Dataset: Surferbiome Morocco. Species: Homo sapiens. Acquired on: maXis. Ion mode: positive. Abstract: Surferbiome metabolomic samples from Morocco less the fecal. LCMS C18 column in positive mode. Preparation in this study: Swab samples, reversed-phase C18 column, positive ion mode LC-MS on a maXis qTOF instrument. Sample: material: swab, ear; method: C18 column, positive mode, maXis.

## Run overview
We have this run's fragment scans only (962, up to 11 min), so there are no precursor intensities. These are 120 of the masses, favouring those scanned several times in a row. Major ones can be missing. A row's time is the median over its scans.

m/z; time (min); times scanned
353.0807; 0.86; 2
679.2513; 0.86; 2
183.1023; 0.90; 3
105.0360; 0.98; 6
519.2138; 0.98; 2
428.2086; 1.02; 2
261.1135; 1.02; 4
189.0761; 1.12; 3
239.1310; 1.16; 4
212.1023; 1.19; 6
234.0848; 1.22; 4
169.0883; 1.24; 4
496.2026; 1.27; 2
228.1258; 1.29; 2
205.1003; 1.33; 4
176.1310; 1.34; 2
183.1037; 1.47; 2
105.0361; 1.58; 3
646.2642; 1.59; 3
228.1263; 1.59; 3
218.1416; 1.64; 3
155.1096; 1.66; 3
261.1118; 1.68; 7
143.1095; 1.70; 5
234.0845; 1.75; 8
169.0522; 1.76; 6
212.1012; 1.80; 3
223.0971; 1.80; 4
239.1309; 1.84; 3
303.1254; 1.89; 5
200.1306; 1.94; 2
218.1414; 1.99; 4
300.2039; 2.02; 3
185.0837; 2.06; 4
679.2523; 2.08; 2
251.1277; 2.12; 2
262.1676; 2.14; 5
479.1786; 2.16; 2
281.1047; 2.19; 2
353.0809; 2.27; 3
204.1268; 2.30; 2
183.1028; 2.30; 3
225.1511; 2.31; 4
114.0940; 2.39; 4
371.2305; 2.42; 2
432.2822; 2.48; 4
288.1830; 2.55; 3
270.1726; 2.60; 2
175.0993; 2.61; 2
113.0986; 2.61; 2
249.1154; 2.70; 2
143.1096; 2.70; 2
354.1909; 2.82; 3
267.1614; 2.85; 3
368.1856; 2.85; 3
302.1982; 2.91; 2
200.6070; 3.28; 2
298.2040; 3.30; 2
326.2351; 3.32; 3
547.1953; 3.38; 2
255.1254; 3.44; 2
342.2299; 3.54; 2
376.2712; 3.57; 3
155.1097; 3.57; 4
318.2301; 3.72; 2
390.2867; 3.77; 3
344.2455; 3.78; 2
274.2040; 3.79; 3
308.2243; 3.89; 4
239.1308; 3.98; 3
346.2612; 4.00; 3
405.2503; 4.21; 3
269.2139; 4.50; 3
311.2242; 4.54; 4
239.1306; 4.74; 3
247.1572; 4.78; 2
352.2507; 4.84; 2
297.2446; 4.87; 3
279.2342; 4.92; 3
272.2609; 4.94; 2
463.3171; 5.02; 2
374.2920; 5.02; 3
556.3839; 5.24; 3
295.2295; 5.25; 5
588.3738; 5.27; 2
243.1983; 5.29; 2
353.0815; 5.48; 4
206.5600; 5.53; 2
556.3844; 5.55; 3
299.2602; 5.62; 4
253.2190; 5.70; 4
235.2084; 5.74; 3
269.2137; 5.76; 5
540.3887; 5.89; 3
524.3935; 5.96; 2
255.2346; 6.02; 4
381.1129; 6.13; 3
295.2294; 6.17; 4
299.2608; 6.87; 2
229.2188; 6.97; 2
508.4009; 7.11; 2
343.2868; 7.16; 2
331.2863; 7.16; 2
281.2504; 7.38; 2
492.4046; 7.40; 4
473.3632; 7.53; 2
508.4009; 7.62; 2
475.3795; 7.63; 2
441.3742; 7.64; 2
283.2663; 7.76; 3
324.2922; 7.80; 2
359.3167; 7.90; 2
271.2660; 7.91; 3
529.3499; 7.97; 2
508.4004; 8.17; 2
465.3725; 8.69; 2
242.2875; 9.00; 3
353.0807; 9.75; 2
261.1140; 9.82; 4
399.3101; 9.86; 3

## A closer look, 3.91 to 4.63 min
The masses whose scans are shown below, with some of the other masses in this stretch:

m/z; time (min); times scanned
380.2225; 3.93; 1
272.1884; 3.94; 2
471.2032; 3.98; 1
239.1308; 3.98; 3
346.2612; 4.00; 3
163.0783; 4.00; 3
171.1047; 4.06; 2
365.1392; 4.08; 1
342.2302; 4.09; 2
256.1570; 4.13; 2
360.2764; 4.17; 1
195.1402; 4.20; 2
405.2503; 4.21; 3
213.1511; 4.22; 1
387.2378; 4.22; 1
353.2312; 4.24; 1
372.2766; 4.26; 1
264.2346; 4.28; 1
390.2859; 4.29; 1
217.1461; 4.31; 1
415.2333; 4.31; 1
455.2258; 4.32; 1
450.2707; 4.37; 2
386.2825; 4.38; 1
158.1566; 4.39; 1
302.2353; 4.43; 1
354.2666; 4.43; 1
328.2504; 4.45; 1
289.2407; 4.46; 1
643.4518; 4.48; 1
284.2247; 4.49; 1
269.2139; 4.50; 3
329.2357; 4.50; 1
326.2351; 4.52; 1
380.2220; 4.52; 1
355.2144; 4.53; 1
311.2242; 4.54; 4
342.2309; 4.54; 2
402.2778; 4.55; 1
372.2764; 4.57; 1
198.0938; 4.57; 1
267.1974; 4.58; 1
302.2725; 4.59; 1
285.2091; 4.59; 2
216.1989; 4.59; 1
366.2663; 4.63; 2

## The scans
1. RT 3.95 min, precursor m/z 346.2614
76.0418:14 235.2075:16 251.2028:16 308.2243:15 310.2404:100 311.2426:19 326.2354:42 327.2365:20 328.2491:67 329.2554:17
Assigned product ions: 328.2491 C18H34NO4+, 310.2404 C18H32NO3+. Tentative composition C18H36NO5+.
Structure candidates for C18H35NO5 [M+H]+, most likely first:
Broussonetine D, O=C(CCCCO)CCCCCCCCC1NC(CO)C(O)C1O 0.09
Broussonetine C, O=C(CCCO)CCCCCCCCCC1NC(CO)C(O)C1O 0.09
CC1NC(CCC(O)CCCCCCC(O)CC(=O)O)CCC1O 0.06
none of these 0.76

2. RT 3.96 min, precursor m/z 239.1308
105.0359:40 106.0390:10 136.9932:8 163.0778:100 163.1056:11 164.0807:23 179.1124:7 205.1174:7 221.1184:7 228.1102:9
Fragment formulas: 221.1184 C13H17O3+, 163.0778 C10H11O2+, 105.0359 C7H5O+. Tentative composition C13H19O4+.

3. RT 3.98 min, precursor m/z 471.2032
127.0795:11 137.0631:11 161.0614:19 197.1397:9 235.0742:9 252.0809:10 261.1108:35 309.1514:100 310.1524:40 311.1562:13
Ion C24H32NaO8+, likely [M+Na]+ of C24H32O8; structure open. This scan alone may not settle the call.

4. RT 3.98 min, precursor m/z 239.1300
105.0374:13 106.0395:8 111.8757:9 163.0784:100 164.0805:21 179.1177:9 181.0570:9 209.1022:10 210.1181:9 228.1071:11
Tentative composition C13H19O4+.

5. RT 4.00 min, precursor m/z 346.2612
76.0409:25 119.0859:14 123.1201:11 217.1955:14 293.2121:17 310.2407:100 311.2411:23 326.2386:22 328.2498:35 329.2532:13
Peaks explained: 328.2498 C18H34NO4+, 310.2407 C18H32NO3+. Ion C18H36NO5+, likely [M+H]+ of C18H35NO5; structure open.
Structure candidates for C18H35NO5 [M+H]+, most likely first:
O=C(O)CNC(=O)CCCCCCCC(O)CCCCCCCO (in silico) 0.08
O=C(O)CNC(=O)CCCCCCCCC(O)CCCCCCO (in silico) 0.07
none of these 0.85

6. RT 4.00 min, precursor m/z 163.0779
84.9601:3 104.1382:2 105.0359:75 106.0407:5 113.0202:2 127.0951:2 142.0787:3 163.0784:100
Ion formula C10H11O2+; adduct and structure open.
Structure candidates, most likely first:
Allyl benzoate, C=CCOC(=O)c1ccccc1 as [M+H]+ 0.10
Benzoylacetone, CC(=O)CC(=O)c1ccccc1 as [M+H]+ 0.10
3-hydroxypropyl benzoate, O=C(OCCCO)c1ccccc1 as [M+H-H2O]+ 0.06
none of these 0.74

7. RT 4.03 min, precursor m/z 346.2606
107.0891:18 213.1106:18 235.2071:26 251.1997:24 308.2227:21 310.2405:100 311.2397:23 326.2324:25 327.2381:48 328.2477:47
Peaks explained: 328.2477 C18H34NO4+, 310.2405 C18H32NO3+. Tentative composition C18H36NO5+.

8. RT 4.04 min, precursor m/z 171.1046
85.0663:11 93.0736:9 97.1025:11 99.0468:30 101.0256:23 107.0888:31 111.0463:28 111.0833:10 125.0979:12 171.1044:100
Fragment formulas: 125.0979 C8H13O+, 111.0463 C6H7O2+, 101.0256 C4H5O3+, 97.1025 C7H13+. Ion C9H15O3+, likely [M+H]+ of C9H14O3; structure open.

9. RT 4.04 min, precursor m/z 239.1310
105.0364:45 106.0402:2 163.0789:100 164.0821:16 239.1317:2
Ion formula C13H19O4+; adduct and structure open. This scan alone may not settle the call. Much of the strong signal is not assigned to this ion.

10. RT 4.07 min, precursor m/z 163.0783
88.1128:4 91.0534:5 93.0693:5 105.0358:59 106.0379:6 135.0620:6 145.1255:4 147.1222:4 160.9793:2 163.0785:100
Tentative composition C10H11O2+. This scan alone may not settle the call.
Structure candidates, most likely first:
Allyl benzoate, C=CCOC(=O)c1ccccc1 as [M+H]+ 0.24
Benzoylacetone, CC(=O)CC(=O)c1ccccc1 as [M+H]+ 0.07
3-hydroxypropyl benzoate, O=C(OCCCO)c1ccccc1 as [M+H-H2O]+ 0.04
none of these 0.65

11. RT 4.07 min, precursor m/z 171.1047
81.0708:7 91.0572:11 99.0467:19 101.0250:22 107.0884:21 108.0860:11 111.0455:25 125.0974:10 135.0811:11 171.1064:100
Mass differences fit CH2O2 + H2O to 107.0884.

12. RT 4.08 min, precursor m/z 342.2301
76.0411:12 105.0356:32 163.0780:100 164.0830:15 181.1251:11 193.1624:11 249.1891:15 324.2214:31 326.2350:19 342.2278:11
Peaks explained: 324.2214 C18H30NO4+, 249.1891 C16H25O2+, 163.0780 C10H11O2+, 105.0356 C7H5O+. Tentative composition C18H32NO5+.

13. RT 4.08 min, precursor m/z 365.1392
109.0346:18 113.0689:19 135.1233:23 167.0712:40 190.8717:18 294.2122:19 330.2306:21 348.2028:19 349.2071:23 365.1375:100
Ion formula C20H22NaO5+; adduct and structure open. Another ion of the same compound would help confirm this. Much of the strong signal is not assigned to this ion.

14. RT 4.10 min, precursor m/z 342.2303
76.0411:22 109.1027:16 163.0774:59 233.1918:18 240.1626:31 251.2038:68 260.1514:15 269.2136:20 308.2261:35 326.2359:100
Fragments: 251.2038 C16H27O2+, 240.1626 C13H22NO3+, 163.0774 C10H11O2+. Tentative composition C18H32NO5+.

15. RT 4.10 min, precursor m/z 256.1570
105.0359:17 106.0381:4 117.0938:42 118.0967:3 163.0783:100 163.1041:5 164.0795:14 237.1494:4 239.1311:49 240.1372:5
Ion C13H22NO4+, likely [M+NH4]+ of C13H18O4; structure open. Likely class: Benzene and substituted derivatives. This scan alone may not settle the call.

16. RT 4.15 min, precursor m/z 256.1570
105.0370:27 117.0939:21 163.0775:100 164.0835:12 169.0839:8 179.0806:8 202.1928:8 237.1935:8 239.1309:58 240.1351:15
Peaks explained: 239.1309 C13H19O4+, 163.0775 C10H11O2+. Tentative composition C13H22NO4+.

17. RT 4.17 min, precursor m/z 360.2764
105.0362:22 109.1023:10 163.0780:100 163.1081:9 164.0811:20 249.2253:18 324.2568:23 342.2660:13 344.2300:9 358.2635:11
Peaks explained: 324.2568 C19H34NO3+, 163.0780 C10H11O2+. Tentative composition C19H38NO5+.

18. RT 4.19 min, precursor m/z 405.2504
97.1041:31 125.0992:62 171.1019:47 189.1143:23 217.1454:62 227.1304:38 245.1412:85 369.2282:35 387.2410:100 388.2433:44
Peaks explained: 387.2410 C20H35O7+, 245.1412 C12H21O5+, 217.1454 C11H21O4+. Tentative composition C20H37O8+.

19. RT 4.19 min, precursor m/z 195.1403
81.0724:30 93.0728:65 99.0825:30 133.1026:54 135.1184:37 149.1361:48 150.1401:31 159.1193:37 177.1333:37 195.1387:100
Fragment formulas: 135.1184 C10H15+, 133.1026 C10H13+. Tentative composition C12H19O2+.

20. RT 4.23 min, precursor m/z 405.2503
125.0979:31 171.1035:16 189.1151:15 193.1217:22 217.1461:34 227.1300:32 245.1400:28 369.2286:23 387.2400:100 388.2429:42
Peaks explained: 387.2400 C20H35O7+, 227.1300 C12H19O4+, 217.1461 C11H21O4+, 125.0979 C8H13O+. Tentative composition C20H37O8+.

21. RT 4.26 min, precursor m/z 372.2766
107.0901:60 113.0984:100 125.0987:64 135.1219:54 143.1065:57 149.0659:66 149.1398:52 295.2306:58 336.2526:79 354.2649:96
Assigned ions: 354.2649 C20H36NO4+, 113.0984 C7H13O+. Tentative composition C20H38NO5+. Much of the strong signal is not assigned to this ion.

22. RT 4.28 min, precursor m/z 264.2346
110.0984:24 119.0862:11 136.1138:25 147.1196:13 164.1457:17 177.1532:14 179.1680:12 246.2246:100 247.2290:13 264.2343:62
Assigned product ions: 246.2246 C17H28N+, 164.1457 C11H18N+, 136.1138 C9H14N+, 110.0984 C7H12N+. Ion formula C17H30NO+; adduct and structure open.

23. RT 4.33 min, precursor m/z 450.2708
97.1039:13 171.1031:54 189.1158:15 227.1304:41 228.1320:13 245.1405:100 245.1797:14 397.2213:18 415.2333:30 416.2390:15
Assigned product ions: 415.2333 C21H35O8+, 245.1405 C12H21O5+, 227.1304 C12H19O4+, 171.1031 C9H15O3+. Tentative composition C21H40NO9+.

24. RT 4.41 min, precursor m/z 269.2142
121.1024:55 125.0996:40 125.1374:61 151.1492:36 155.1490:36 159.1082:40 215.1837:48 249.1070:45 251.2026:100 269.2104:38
Assigned ions: 251.2026 C16H27O2+, 151.1492 C11H19+, 121.1024 C9H13+. Tentative composition C16H29O3+. Much of the strong signal is not assigned to this ion.

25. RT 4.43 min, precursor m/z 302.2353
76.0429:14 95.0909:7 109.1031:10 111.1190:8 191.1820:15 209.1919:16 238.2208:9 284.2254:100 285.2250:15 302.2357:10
Fragments: 284.2254 C16H30NO3+, 209.1919 C14H25O+, 191.1820 C14H23+, 109.1031 C8H13+. Ion formula C16H32NO4+; adduct and structure open.

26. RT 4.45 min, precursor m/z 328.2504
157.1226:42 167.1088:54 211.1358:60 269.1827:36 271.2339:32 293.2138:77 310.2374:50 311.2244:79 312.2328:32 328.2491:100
Assigned ions: 311.2244 C18H31O4+, 293.2138 C18H29O3+, 211.1358 C12H19O3+, 167.1088 C10H15O2+. Ion formula C18H34NO4+; adduct and structure open.
Structure candidates for C18H30O4 [M+NH4]+, most likely first:
5-hydroxy-2-(1-hydroxydodecylidene)cyclohexane-1,3-dione, CCCCCCCCCCCC(O)=C1C(=O)CC(O)CC1=O 0.04
none of these 0.96

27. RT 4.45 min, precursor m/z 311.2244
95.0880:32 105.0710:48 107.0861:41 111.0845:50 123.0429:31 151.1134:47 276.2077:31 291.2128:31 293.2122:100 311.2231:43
Assigned product ions: 293.2122 C18H29O3+, 151.1134 C10H15O+, 107.0861 C8H11+, 105.0710 C8H9+, 95.0880 C7H11+. Tentative composition C18H31O4+.

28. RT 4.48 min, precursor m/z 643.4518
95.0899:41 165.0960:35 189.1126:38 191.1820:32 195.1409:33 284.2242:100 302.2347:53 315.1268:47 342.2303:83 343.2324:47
No confident match or formula.

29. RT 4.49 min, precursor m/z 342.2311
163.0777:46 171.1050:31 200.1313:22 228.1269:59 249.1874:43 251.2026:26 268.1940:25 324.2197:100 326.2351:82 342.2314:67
Ion C18H32NO5+, likely [M+H]+ of C18H31NO5; structure open. This scan alone may not settle the call.

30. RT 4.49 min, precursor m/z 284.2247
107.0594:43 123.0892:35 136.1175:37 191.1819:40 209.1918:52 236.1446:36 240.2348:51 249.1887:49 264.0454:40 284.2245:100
Assigned product ions: 240.2348 C15H30NO+, 209.1918 C14H25O+. Tentative composition C16H30NO3+.

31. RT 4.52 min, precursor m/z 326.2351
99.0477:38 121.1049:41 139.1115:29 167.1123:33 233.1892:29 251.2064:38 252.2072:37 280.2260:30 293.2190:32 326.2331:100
Tentative composition C18H32NO4+. Much of the strong signal is not assigned to this ion.

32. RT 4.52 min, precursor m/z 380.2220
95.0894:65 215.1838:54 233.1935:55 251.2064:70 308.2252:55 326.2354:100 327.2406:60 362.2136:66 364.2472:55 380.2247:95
Mass differences fit H2O to 362.2136.

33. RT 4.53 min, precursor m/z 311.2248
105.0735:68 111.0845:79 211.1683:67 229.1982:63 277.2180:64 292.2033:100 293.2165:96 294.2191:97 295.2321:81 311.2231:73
Assigned ions: 293.2165 C18H29O3+, 229.1982 C17H25+. Tentative composition C18H31O4+. Much of the strong signal is not assigned to this ion.

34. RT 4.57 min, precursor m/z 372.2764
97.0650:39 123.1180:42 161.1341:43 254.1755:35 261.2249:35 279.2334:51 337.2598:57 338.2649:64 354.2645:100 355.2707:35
Fragment formulas: 354.2645 C20H36NO4+, 279.2334 C18H31O2+, 161.1341 C12H17+. Tentative composition C20H38NO5+.

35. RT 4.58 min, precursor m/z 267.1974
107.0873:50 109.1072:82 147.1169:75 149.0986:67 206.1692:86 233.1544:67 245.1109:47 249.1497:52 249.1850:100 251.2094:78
Tentative composition C16H27O3+. Much of the strong signal is not assigned to this ion.

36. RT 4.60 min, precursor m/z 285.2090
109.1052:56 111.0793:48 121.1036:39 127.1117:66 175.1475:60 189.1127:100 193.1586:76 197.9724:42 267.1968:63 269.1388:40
Assigned ions: 193.1586 C13H21O+, 189.1127 C9H17O4+, 127.1117 C8H15O+. Tentative composition C16H29O4+. Much of the strong signal is not assigned to this ion.

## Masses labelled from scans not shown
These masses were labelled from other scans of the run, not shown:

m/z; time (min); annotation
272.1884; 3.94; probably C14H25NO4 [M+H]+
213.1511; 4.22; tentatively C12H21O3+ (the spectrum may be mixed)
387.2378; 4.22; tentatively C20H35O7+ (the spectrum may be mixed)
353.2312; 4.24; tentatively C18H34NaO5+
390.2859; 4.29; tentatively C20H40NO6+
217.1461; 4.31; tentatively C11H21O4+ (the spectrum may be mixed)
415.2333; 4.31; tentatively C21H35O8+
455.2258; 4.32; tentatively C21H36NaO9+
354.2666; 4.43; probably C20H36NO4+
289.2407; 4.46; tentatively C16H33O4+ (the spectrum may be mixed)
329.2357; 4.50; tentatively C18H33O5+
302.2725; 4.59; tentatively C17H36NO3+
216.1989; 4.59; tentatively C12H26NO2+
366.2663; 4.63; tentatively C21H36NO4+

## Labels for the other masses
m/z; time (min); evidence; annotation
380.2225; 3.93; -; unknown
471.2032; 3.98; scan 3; probably C24H32O8 [M+Na]+
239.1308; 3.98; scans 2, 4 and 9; tentatively C13H19O4+
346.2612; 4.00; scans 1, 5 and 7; probably C18H35NO5 [M+H]+
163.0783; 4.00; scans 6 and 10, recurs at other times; C10H11O2+ (perhaps background, or a peak's tail)
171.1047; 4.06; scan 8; probably C9H14O3 [M+H]+
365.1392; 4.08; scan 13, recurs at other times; probably C20H22NaO5+ (the spectrum may be mixed) (perhaps background, or a peak's tail)
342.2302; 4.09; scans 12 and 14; tentatively C18H32NO5+
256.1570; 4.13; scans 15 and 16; probably C13H18O4 [M+NH4]+
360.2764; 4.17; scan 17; tentatively C19H38NO5+
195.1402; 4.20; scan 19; tentatively C12H19O2+
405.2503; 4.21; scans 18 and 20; tentatively C20H37O8+
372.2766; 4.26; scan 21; tentatively C20H38NO5+ (the spectrum may be mixed)
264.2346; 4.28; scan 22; C17H30NO+
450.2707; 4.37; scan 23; tentatively C21H40NO9+
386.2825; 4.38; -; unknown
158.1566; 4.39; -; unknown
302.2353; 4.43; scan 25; C16H32NO4+
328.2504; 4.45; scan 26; C18H34NO4+
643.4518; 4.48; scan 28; unknown
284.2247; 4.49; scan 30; tentatively C16H30NO3+
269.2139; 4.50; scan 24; tentatively C16H29O3+ (the spectrum may be mixed)
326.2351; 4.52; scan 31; tentatively C18H32NO4+ (the spectrum may be mixed)
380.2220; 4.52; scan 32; unknown
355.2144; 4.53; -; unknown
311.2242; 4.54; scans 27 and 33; tentatively C18H31O4+
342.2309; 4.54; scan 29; probably C18H31NO5 [M+H]+
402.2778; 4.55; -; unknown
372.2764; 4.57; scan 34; tentatively C20H38NO5+
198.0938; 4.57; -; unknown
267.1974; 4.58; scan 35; tentatively C16H27O3+ (the spectrum may be mixed)
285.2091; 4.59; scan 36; tentatively C16H29O4+ (the spectrum may be mixed)